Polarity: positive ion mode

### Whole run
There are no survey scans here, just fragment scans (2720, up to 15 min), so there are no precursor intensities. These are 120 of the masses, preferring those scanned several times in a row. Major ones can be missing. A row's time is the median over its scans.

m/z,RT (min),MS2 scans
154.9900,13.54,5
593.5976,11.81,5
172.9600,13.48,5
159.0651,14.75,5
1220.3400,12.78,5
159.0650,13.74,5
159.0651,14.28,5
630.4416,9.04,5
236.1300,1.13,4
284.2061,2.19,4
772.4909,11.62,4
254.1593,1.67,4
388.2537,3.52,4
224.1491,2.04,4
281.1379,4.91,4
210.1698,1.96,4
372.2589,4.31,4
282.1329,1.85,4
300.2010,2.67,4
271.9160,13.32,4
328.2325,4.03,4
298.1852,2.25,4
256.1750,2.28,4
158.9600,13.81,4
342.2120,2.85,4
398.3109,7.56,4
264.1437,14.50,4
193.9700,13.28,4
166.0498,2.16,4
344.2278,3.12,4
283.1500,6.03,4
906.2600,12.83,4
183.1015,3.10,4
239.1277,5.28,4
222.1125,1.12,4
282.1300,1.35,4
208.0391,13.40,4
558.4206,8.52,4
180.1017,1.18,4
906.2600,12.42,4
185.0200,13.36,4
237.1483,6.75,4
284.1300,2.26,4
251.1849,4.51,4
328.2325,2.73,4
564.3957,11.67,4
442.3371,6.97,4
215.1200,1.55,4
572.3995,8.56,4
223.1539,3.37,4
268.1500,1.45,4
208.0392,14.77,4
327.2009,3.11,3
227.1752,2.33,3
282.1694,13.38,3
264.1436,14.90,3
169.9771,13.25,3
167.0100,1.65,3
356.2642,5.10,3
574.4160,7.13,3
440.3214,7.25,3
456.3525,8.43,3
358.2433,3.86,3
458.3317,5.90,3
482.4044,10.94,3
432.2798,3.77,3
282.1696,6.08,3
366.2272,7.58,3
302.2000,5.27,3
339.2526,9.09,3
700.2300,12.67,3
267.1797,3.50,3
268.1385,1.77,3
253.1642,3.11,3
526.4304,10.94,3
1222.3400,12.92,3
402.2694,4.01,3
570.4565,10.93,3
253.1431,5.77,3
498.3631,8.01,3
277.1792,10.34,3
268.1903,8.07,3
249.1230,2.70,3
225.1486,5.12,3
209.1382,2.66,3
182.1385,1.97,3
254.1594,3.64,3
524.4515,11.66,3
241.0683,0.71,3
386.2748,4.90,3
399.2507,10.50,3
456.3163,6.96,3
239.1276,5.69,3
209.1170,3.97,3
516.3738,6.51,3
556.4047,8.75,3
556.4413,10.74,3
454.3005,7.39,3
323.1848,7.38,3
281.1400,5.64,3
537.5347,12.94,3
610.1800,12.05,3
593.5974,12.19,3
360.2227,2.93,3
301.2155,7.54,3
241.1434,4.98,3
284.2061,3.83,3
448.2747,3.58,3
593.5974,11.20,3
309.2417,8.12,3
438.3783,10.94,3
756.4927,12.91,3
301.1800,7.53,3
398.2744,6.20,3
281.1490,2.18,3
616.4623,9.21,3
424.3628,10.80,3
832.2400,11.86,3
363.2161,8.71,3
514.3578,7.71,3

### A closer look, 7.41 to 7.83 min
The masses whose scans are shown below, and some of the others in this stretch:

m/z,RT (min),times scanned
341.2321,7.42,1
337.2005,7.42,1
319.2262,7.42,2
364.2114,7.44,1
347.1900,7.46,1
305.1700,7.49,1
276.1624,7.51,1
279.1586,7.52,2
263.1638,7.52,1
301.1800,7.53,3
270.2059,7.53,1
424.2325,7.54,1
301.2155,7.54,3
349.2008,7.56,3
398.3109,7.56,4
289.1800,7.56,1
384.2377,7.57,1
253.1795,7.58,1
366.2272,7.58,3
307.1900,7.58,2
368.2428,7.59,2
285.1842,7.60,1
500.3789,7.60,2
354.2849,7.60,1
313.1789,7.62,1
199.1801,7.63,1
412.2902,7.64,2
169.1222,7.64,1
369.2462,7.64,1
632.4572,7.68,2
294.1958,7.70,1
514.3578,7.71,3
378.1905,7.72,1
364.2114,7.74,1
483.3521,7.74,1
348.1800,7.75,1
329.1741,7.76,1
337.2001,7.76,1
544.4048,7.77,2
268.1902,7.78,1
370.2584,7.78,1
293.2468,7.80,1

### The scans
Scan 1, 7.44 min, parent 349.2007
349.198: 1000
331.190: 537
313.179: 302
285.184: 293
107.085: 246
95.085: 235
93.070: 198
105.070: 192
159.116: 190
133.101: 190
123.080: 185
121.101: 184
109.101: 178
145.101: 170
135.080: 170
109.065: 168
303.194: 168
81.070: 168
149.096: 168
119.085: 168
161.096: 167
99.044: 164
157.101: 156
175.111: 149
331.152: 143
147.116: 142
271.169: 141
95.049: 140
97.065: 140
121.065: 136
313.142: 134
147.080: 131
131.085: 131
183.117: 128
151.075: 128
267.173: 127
C20H29O5+; most likely C20H28O5 as [M+H]+. No structure assigned.
Annotated peaks:
81.070: C6H9+
93.070: C7H9+
95.049: C6H7O+
95.085: C7H11+
97.065: C6H9O+
99.044: C5H7O2+
105.070: C8H9+
107.085: C8H11+
109.065: C7H9O+
109.101: C8H13+
119.085: C9H11+
121.065: C8H9O+
123.080: C8H11O+
131.085: C10H11+
135.080: C9H11O+
147.080: C10H11O+
147.116: C11H15+
149.096: C10H13O+
151.075: C9H11O2+
157.101: C12H13+
161.096: C11H13O+
175.111: C12H15O+
183.117: C14H15+
267.173: C19H23O+
271.169: C18H23O2+ loss of C2H6O3
285.184: C19H25O2+ loss of CH2O2 + H2O
303.194: C19H27O3+ loss of CH2O2
313.179: C20H25O3+ loss of 2 H2O
331.190: C20H27O4+ loss of H2O
349.198: C20H29O5+ precursor

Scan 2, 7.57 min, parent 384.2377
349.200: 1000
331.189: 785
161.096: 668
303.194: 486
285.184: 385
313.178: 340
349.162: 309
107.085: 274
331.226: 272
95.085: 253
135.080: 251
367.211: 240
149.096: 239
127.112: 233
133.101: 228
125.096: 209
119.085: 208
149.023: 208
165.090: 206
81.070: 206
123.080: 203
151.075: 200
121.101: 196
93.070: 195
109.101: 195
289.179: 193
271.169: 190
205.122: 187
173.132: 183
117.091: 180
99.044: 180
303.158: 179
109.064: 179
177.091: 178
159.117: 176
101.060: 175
C20H34NO6+; most likely C20H30O6 as [M+NH4]+. No structure assigned.
Annotated peaks:
81.070: C6H9+
93.070: C7H9+
95.085: C7H11+
99.044: C5H7O2+
101.060: C5H9O2+
107.085: C8H11+
109.064: C7H9O+
109.101: C8H13+
117.091: C6H13O2+
119.085: C9H11+
123.080: C8H11O+
125.096: C8H13O+
127.112: C8H15O+
135.080: C9H11O+
149.023: C8H5O3+
149.096: C10H13O+
151.075: C9H11O2+
161.096: C11H13O+
165.090: C10H13O2+
173.132: C13H17+
177.091: C11H13O2+
205.122: C13H17O2+
271.169: C18H23O2+
285.184: C19H25O2+
289.179: C18H25O3+
303.158: C18H23O4+
303.194: C19H27O3+
313.178: C20H25O3+
331.189: C20H27O4+ loss of 2 H2O + NH3
349.200: C20H29O5+ loss of H2O + NH3
367.211: C20H31O6+ loss of NH3

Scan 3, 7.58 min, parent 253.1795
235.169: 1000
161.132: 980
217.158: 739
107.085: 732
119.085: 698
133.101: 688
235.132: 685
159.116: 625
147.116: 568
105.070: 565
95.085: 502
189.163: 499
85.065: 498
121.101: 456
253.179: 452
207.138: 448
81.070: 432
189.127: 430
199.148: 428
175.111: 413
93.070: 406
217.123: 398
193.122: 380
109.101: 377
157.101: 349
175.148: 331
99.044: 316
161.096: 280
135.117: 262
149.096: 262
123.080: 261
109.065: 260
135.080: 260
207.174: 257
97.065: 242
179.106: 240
C15H25O3+; most likely C15H24O3 as [M+H]+. No structure assigned.
Annotated peaks:
81.070: C6H9+
85.065: C5H9O+
93.070: C7H9+
95.085: C7H11+
97.065: C6H9O+
99.044: C5H7O2+
105.070: C8H9+
107.085: C8H11+
109.065: C7H9O+
109.101: C8H13+
119.085: C9H11+
123.080: C8H11O+
135.080: C9H11O+
135.117: C10H15+
147.116: C11H15+
149.096: C10H13O+
157.101: C12H13+
161.132: C12H17+ loss of C3H8O3
175.111: C12H15O+
175.148: C13H19+ loss of C2H6O3
179.106: C11H15O2+ loss of C4H10O
189.127: C13H17O+
189.163: C14H21+ loss of CH2O2 + H2O
193.122: C12H17O2+ loss of C3H8O
199.148: C15H19+ loss of 3 H2O
207.138: C13H19O2+ loss of C2H6O
207.174: C14H23O+ loss of CH2O2
217.158: C15H21O+ loss of 2 H2O
235.169: C15H23O2+ loss of H2O
253.179: C15H25O3+ precursor

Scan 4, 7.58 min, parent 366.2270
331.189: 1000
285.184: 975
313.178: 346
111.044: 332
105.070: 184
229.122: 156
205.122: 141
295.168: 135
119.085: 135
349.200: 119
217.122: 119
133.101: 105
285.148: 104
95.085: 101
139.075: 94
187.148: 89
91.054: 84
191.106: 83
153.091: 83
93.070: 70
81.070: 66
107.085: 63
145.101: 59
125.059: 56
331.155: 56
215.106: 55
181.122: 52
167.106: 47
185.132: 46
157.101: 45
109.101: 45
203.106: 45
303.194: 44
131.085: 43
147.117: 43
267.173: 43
C20H32NO5+; most likely C20H28O5 as [M+NH4]+. No structure assigned. Class: Prenol lipids.
Annotated peaks:
81.070: C6H9+
91.054: C7H7+
93.070: C7H9+
95.085: C7H11+
105.070: C8H9+
107.085: C8H11+
109.101: C8H13+
111.044: C6H7O2+
119.085: C9H11+
125.059: C7H9O2+
131.085: C10H11+
139.075: C8H11O2+
147.117: C11H15+
153.091: C9H13O2+
157.101: C12H13+
167.106: C10H15O2+
181.122: C11H17O2+
185.132: C14H17+
187.148: C14H19+
191.106: C12H15O2+
203.106: C13H15O2+
205.122: C13H17O2+
217.122: C14H17O2+
267.173: C19H23O+
285.148: C18H21O3+
285.184: C19H25O2+
295.168: C20H23O2+
303.194: C19H27O3+ loss of CH5NO2
313.178: C20H25O3+ loss of 2 H2O + NH3
331.189: C20H27O4+ loss of H2O + NH3
349.200: C20H29O5+ loss of NH3
Ranked candidates for C20H28O5 [M+NH4]+:
CC1CC(O)C2(C)C(C(=O)O)=CCCC2C1(C)CCC1=CCOC1=O 14%
CC1=CCCC2C1(C(=O)O)CCC(C)C2(C)CCC1=CC(O)OC1=O 4%
not listed 82%

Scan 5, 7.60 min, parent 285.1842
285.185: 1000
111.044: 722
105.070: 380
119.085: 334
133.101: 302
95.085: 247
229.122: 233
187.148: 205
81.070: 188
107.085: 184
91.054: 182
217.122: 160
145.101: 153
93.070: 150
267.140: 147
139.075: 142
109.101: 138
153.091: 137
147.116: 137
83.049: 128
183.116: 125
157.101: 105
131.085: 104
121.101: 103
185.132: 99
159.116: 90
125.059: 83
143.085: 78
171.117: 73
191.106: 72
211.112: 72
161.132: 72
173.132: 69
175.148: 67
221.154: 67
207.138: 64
Composition C19H25O2+; not identified further.
Annotated peaks:
81.070: C6H9+
83.049: C5H7O+
91.054: C7H7+
93.070: C7H9+
95.085: C7H11+
105.070: C8H9+
107.085: C8H11+
109.101: C8H13+
111.044: C6H7O2+
119.085: C9H11+
125.059: C7H9O2+
131.085: C10H11+
139.075: C8H11O2+
143.085: C11H11+
147.116: C11H15+
153.091: C9H13O2+
157.101: C12H13+
161.132: C12H17+
171.117: C13H15+
173.132: C13H17+
175.148: C13H19+
183.116: C14H15+
185.132: C14H17+
187.148: C14H19+ loss of C5H6O2
191.106: C12H15O2+ loss of C7H10
207.138: C13H19O2+ loss of C6H6
211.112: C15H15O+ loss of C4H10O
217.122: C14H17O2+ loss of C5H8
221.154: C14H21O2+ loss of C5H4
229.122: C15H17O2+ loss of C4H8
285.185: C19H25O2+ precursor

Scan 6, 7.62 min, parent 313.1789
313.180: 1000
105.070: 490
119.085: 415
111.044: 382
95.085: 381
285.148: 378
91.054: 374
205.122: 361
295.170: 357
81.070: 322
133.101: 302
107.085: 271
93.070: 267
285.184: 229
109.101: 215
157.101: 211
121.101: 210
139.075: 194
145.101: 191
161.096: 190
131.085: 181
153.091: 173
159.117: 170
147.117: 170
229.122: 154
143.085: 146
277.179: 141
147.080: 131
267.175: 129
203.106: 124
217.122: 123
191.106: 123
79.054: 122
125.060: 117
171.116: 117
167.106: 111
Elutes with scan 4, and together they fit one molecule, C20H28O5, as [M+NH4]+ there and [M+H-2H2O]+ here. So this ion is probably C20H25O3+.
Annotated peaks:
79.054: C6H7+
81.070: C6H9+
91.054: C7H7+
93.070: C7H9+
95.085: C7H11+
105.070: C8H9+
107.085: C8H11+
109.101: C8H13+
111.044: C6H7O2+
119.085: C9H11+
125.060: C7H9O2+
131.085: C10H11+
139.075: C8H11O2+
143.085: C11H11+
147.080: C10H11O+
147.117: C11H15+
153.091: C9H13O2+
157.101: C12H13+
161.096: C11H13O+
167.106: C10H15O2+
171.116: C13H15+
191.106: C12H15O2+
203.106: C13H15O2+
205.122: C13H17O2+
217.122: C14H17O2+ loss of C6H8O
229.122: C15H17O2+ loss of C5H8O
267.175: C19H23O+ loss of CH2O2
285.148: C18H21O3+ loss of C2H4
285.184: C19H25O2+ loss of CO
295.170: C20H23O2+ loss of H2O
313.180: C20H25O3+ precursor

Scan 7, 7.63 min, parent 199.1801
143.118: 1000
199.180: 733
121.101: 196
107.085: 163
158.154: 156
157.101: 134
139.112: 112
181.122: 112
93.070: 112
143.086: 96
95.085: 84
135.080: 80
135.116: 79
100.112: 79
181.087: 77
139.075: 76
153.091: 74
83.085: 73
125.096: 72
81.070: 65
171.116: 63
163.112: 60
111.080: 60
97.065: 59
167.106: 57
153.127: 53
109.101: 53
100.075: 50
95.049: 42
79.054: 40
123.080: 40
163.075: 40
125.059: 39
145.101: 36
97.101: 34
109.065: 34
C11H23N2O+; most likely C11H22N2O as [M+H]+. No structure assigned.
Annotated peaks:
79.054: C6H7+
81.070: C6H9+
83.085: C6H11+
93.070: C7H9+
95.049: C6H7O+
95.085: C7H11+
97.065: C6H9O+
100.075: C5H10NO+ loss of C6H13N
100.112: C6H14N+ loss of C5H9NO
107.085: C8H11+
109.101: C8H13+ loss of C3H10N2O
111.080: C7H11O+ loss of C4H12N2
125.096: C8H13O+ loss of C3H10N2
135.116: C10H15+
139.112: C9H15O+ loss of C2H8N2
143.118: C7H15N2O+ loss of C4H8
153.127: C10H17O+ loss of CH6N2
158.154: C9H20NO+ loss of C2H3N
199.180: C11H23N2O+ precursor

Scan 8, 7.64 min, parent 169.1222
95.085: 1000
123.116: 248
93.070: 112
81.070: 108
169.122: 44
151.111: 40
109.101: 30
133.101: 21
Composition C10H17O2+; not identified further.
Annotated peaks:
81.070: C6H9+ loss of C4H8O2
93.070: C7H9+ loss of C3H8O2
95.085: C7H11+ loss of C3H6O2
123.116: C9H15+ loss of CH2O2
151.111: C10H15O+ loss of H2O
169.122: C10H17O2+ precursor

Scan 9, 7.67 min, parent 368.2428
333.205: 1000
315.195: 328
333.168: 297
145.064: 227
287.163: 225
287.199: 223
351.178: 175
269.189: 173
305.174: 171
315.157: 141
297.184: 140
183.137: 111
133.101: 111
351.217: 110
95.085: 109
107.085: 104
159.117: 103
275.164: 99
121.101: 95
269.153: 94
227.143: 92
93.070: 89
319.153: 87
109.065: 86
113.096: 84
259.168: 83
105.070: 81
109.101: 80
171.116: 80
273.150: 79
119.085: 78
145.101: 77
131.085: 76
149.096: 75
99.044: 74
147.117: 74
C20H34NO5+; most likely C20H30O5 as [M+NH4]+. No structure assigned.
Annotated peaks:
93.070: C7H9+
95.085: C7H11+
99.044: C5H7O2+
105.070: C8H9+
107.085: C8H11+
109.065: C7H9O+
109.101: C8H13+
113.096: C7H13O+
119.085: C9H11+
131.085: C10H11+
145.064: C10H9O+
147.117: C11H15+
149.096: C10H13O+
171.116: C13H15+
183.137: C11H19O2+
259.168: C17H23O2+
269.153: C18H21O2+
269.189: C19H25O+
275.164: C17H23O3+
287.163: C18H23O3+
287.199: C19H27O2+
297.184: C20H25O2+
305.174: C18H25O4+
315.195: C20H27O3+ loss of 2 H2O + NH3
333.205: C20H29O4+ loss of H2O + NH3

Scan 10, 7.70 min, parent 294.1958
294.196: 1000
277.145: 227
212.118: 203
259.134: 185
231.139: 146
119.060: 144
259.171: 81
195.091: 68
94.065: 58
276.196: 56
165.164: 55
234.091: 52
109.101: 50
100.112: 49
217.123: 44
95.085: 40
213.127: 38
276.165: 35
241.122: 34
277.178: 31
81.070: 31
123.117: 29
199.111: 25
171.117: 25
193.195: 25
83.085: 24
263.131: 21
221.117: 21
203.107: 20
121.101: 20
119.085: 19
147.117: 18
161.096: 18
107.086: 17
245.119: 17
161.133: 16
C19H24N3+; most likely C19H23N3 as [M+H]+. No structure assigned.

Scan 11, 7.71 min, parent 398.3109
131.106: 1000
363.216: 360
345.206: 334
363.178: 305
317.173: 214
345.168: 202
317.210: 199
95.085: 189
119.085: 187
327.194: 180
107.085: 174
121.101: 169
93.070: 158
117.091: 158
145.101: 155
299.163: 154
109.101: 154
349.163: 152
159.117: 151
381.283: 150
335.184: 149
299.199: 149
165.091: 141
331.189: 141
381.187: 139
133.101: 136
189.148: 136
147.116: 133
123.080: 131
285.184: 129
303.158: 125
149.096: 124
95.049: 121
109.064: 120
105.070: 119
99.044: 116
C19H44NO7+; most likely C19H40O7 as [M+NH4]+. No structure assigned. Class: Organooxygen compounds.
Annotated peaks:
93.070: C7H9+
95.049: C6H7O+
95.085: C7H11+
99.044: C5H7O2+
105.070: C8H9+
107.085: C8H11+
109.064: C7H9O+
109.101: C8H13+
117.091: C6H13O2+
119.085: C9H11+
123.080: C8H11O+
131.106: C7H15O2+
147.116: C11H15+
149.096: C10H13O+
165.091: C10H13O2+
189.148: C10H21O3+
381.283: C19H41O7+ loss of NH3
Ranked candidates for C19H40O7 [M+NH4]+:
COCC(C)OCC(C)OCC(C)OCC(C)OCC(C)OCC(C)O 10%
COCCCOCCCOCCCOCCCOCCCOCCCO 5%
COC(C)COC(C)COC(C)COC(C)COC(C)COC(C)CO 3%
not listed 82%

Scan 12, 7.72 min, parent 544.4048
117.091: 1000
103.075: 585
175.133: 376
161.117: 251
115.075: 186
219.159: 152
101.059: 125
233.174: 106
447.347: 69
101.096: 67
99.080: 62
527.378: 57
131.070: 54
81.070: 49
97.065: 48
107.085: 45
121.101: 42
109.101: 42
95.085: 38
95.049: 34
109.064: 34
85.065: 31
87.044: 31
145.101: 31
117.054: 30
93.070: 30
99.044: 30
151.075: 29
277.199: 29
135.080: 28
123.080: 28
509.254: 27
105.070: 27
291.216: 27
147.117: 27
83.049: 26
C26H58NO10+; most likely C26H54O10 as [M+NH4]+. No structure assigned.
Annotated peaks:
81.070: C6H9+
97.065: C6H9O+
99.080: C6H11O+
101.059: C5H9O2+
101.096: C6H13O+
103.075: C5H11O2+
107.085: C8H11+
109.101: C8H13+
115.075: C6H11O2+
117.091: C6H13O2+
131.070: C6H11O3+
161.117: C8H17O3+
175.133: C9H19O3+
219.159: C11H23O4+
233.174: C12H25O4+
527.378: C26H55O10+ loss of NH3
Ranked candidates for C26H54O10 [M+NH4]+:
CC(O)COC(C)COC(C)COC(C)COC(C)COC(C)COC(C)COC(C)COCCO (in silico) 15%
CCOCC(O)COC(C)COC(C)COC(C)COC(C)COC(C)COC(C)COC(C)CO 5%
CC(CO)OCC(C)OCC(C)OCC(C)OCC(C)OCC(C)OCC(C)OCC(C)OCCO (in silico) 5%
not listed 75%

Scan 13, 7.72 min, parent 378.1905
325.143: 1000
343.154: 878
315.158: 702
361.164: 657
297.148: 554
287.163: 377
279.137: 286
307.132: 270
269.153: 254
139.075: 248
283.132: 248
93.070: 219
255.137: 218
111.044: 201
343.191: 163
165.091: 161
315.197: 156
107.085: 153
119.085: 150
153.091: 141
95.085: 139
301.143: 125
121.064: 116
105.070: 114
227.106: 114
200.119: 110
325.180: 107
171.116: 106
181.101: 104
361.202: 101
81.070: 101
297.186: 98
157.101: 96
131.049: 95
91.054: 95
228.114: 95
C20H28NO6+; most likely C20H24O6 as [M+NH4]+. No structure assigned.
Annotated peaks:
81.070: C6H9+
91.054: C7H7+
93.070: C7H9+
95.085: C7H11+
105.070: C8H9+
107.085: C8H11+
111.044: C6H7O2+
119.085: C9H11+
121.064: C8H9O+
131.049: C9H7O+
139.075: C8H11O2+
153.091: C9H13O2+
157.101: C12H13+
165.091: C10H13O2+
171.116: C13H15+
181.101: C14H13+
200.119: C14H16O+•
227.106: C15H15O2+
255.137: C17H19O2+
269.153: C18H21O2+
279.137: C19H19O2+
283.132: C18H19O3+
287.163: C18H23O3+ loss of C2H5NO3
297.148: C19H21O3+
301.143: C18H21O4+ loss of C2H7NO2
307.132: C20H19O3+
315.158: C19H23O4+ loss of CH5NO2
325.143: C20H21O4+ loss of 2 H2O + NH3
343.154: C20H23O5+ loss of H2O + NH3
361.164: C20H25O6+ loss of NH3

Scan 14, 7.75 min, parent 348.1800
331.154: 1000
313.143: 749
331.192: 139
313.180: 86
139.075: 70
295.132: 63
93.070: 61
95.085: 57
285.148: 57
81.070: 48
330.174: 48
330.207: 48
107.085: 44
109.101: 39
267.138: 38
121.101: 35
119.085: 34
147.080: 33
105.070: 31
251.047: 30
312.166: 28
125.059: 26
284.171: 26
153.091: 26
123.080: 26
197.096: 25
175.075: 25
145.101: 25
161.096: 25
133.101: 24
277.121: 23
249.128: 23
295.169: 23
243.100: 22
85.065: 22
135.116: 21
C19H26NO5+; most likely C19H22O5 as [M+NH4]+. No structure assigned.
Annotated peaks:
81.070: C6H9+
93.070: C7H9+
95.085: C7H11+
107.085: C8H11+
139.075: C8H11O2+
285.148: C18H21O3+ loss of CH5NO2
295.132: C19H19O3+ loss of 2 H2O + NH3
313.143: C19H21O4+ loss of H2O + NH3
331.154: C19H23O5+ loss of NH3

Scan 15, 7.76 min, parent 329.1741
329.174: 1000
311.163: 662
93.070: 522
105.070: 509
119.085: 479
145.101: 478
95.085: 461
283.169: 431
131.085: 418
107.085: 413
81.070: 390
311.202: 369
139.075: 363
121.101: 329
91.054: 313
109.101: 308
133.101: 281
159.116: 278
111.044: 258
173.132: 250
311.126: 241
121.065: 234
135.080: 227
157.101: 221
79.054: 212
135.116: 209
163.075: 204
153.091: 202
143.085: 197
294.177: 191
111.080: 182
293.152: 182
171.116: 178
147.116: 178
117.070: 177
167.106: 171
Composition C20H25O4+; not identified further.
Annotated peaks:
79.054: C6H7+
81.070: C6H9+
91.054: C7H7+
93.070: C7H9+
95.085: C7H11+
105.070: C8H9+
107.085: C8H11+
109.101: C8H13+
111.044: C6H7O2+
111.080: C7H11O+
117.070: C9H9+
119.085: C9H11+
121.065: C8H9O+
131.085: C10H11+
135.080: C9H11O+
135.116: C10H15+
139.075: C8H11O2+
143.085: C11H11+
147.116: C11H15+
153.091: C9H13O2+
157.101: C12H13+
163.075: C10H11O2+
167.106: C10H15O2+
171.116: C13H15+
173.132: C13H17+
283.169: C19H23O2+ loss of CH2O2
293.152: C20H21O2+ loss of 2 H2O
311.163: C20H23O3+ loss of H2O
329.174: C20H25O4+ precursor

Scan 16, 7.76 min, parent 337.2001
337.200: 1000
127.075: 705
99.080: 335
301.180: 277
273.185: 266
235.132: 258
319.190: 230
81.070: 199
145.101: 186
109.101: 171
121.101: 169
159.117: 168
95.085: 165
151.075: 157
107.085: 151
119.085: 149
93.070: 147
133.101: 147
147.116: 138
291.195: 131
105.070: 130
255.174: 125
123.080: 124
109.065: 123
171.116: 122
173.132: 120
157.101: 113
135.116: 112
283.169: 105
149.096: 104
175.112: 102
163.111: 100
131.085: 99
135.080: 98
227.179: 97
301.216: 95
Tentative composition C19H29O5+.
Annotated peaks:
81.070: C6H9+
93.070: C7H9+
95.085: C7H11+
99.080: C6H11O+
105.070: C8H9+
107.085: C8H11+
109.065: C7H9O+
109.101: C8H13+
119.085: C9H11+
123.080: C8H11O+
127.075: C7H11O2+
131.085: C10H11+
135.080: C9H11O+
135.116: C10H15+
147.116: C11H15+
149.096: C10H13O+
151.075: C9H11O2+
157.101: C12H13+
163.111: C11H15O+
171.116: C13H15+
173.132: C13H17+
175.112: C12H15O+
227.179: C17H23+
235.132: C14H19O3+
255.174: C18H23O+
273.185: C18H25O2+ loss of CH2O2 + H2O
283.169: C19H23O2+ loss of 3 H2O
291.195: C18H27O3+ loss of CH2O2
301.180: C19H25O3+ loss of 2 H2O
319.190: C19H27O4+ loss of H2O
337.200: C19H29O5+ precursor

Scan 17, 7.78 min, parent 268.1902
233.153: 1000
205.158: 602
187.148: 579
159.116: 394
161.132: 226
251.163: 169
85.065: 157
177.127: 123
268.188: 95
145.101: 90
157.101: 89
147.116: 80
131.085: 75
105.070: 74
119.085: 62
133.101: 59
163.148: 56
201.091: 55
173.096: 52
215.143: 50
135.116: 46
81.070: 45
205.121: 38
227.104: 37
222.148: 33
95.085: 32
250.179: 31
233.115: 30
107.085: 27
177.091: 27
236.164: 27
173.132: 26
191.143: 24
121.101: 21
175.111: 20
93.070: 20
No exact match. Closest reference: parthenolide, C=C1C(=O)OC2C1CCC(C)=CCCC1(C)OC21 ([M+NH4]+ 266.1751), shifted by +2.0157 (+H2). So [M+NH4]+ of C15H22O3. The link is tentative.
Annotated peaks:
81.070: C6H9+
93.070: C7H9+
95.085: C7H11+
105.070: C8H9+
107.085: C8H11+
119.085: C9H11+
131.085: C10H11+
135.116: C10H15+
147.116: C11H15+
157.101: C12H13+
161.132: C12H17+
163.148: C12H19+
173.096: C12H13O+
173.132: C13H17+
175.111: C12H15O+
177.127: C12H17O+ loss of C3H9NO2
187.148: C14H19+
191.143: C13H19O+ loss of C2H7NO2
205.121: C13H17O2+
205.158: C14H21O+ loss of CH5NO2
215.143: C15H19O+ loss of 2 H2O + NH3
233.153: C15H21O2+ loss of H2O + NH3
251.163: C15H23O3+ loss of NH3
268.188: C15H26NO3+ precursor

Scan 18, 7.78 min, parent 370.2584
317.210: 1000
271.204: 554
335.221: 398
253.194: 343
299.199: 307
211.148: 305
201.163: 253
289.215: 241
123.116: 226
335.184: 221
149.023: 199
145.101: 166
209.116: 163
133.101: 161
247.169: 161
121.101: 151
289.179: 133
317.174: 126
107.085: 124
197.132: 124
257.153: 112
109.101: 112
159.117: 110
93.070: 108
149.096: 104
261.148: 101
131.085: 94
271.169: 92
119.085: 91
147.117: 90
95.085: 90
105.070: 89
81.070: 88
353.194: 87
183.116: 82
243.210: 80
C20H36NO5+; most likely C20H32O5 as [M+NH4]+. No structure assigned.
Annotated peaks:
81.070: C6H9+
93.070: C7H9+
95.085: C7H11+
105.070: C8H9+
107.085: C8H11+
109.101: C8H13+
119.085: C9H11+
123.116: C9H15+
131.085: C10H11+
147.117: C11H15+
149.023: C8H5O3+
149.096: C10H13O+
183.116: C14H15+
197.132: C15H17+
201.163: C15H21+
209.116: C12H17O3+
243.210: C18H27+
253.194: C19H25+
257.153: C17H21O2+
271.169: C18H23O2+
271.204: C19H27O+
289.179: C18H25O3+
289.215: C19H29O2+
317.210: C20H29O3+ loss of 2 H2O + NH3
335.221: C20H31O4+ loss of H2O + NH3

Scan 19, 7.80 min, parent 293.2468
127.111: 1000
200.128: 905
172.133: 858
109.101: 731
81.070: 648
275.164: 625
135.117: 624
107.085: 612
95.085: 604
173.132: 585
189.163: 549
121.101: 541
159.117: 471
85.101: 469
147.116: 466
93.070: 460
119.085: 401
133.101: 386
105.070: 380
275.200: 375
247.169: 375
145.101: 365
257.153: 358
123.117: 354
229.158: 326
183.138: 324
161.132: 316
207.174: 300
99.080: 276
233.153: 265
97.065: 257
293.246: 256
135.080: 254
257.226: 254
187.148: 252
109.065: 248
C19H33O2+; most likely C19H32O2 as [M+H]+. No structure assigned.
Annotated peaks:
81.070: C6H9+
85.101: C6H13+
93.070: C7H9+
95.085: C7H11+
97.065: C6H9O+
99.080: C6H11O+
105.070: C8H9+
107.085: C8H11+
109.065: C7H9O+
109.101: C8H13+
119.085: C9H11+
123.117: C9H15+
127.111: C8H15O+
135.080: C9H11O+
135.117: C10H15+
147.116: C11H15+
161.132: C12H17+
183.138: C11H19O2+
189.163: C14H21+
207.174: C14H23O+ loss of C5H10O
257.226: C19H29+ loss of 2 H2O
293.246: C19H33O2+ precursor

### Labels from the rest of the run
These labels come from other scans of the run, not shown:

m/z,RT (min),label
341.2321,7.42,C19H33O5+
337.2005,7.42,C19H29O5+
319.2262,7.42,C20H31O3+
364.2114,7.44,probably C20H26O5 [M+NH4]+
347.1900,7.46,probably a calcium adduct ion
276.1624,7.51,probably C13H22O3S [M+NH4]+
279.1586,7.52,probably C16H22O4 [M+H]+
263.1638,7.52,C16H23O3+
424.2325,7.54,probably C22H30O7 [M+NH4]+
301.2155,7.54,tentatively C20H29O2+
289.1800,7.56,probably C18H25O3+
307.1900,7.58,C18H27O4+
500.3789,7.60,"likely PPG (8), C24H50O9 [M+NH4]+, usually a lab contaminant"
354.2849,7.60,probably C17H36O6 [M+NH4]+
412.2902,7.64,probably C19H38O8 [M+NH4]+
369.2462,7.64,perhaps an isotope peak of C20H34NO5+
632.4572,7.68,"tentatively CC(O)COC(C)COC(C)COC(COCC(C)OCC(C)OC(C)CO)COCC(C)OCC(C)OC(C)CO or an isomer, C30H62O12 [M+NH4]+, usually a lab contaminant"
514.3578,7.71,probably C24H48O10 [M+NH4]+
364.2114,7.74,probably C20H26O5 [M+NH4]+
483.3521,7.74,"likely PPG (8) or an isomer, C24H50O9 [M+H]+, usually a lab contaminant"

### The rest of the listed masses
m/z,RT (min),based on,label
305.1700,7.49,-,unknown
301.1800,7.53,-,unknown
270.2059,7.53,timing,probably [M+NH4]+ of the molecule that gives 253.1795 (C15H24O3)
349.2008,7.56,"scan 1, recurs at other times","probably C20H28O5 [M+H]+ (perhaps background, or a peak's tail)"
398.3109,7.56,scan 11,probably C19H40O7 [M+NH4]+
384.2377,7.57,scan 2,probably C20H30O6 [M+NH4]+
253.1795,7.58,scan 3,probably C15H24O3 [M+H]+
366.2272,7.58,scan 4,probably C20H28O5 [M+NH4]+
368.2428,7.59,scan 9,probably C20H30O5 [M+NH4]+
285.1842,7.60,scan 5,C19H25O2+
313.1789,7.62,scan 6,C20H25O3+
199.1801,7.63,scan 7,probably C11H22N2O [M+H]+
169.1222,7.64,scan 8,C10H17O2+
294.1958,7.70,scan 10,probably C19H23N3 [M+H]+
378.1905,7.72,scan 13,probably C20H24O6 [M+NH4]+
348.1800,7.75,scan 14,probably C19H22O5 [M+NH4]+
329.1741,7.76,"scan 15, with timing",probably [M+H-H2O]+ of the molecule that gives 364.2114 (C20H26O5)
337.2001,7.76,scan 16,tentatively C19H29O5+
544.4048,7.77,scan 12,probably C26H54O10 [M+NH4]+
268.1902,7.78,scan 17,probably C15H22O3 [M+NH4]+
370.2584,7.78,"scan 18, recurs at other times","probably C20H32O5 [M+NH4]+ (perhaps background, or a peak's tail)"
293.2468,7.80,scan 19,probably C19H32O2 [M+H]+

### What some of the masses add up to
- At 7.58 min, 2 masses probably come from one molecule, C15H24O3: 253.1795 [M+H]+ and 270.2059 [M+NH4]+.
- At 7.74 min, 2 masses probably come from one molecule, C20H26O5: 364.2114 [M+NH4]+ and 329.1741 [M+H-H2O]+.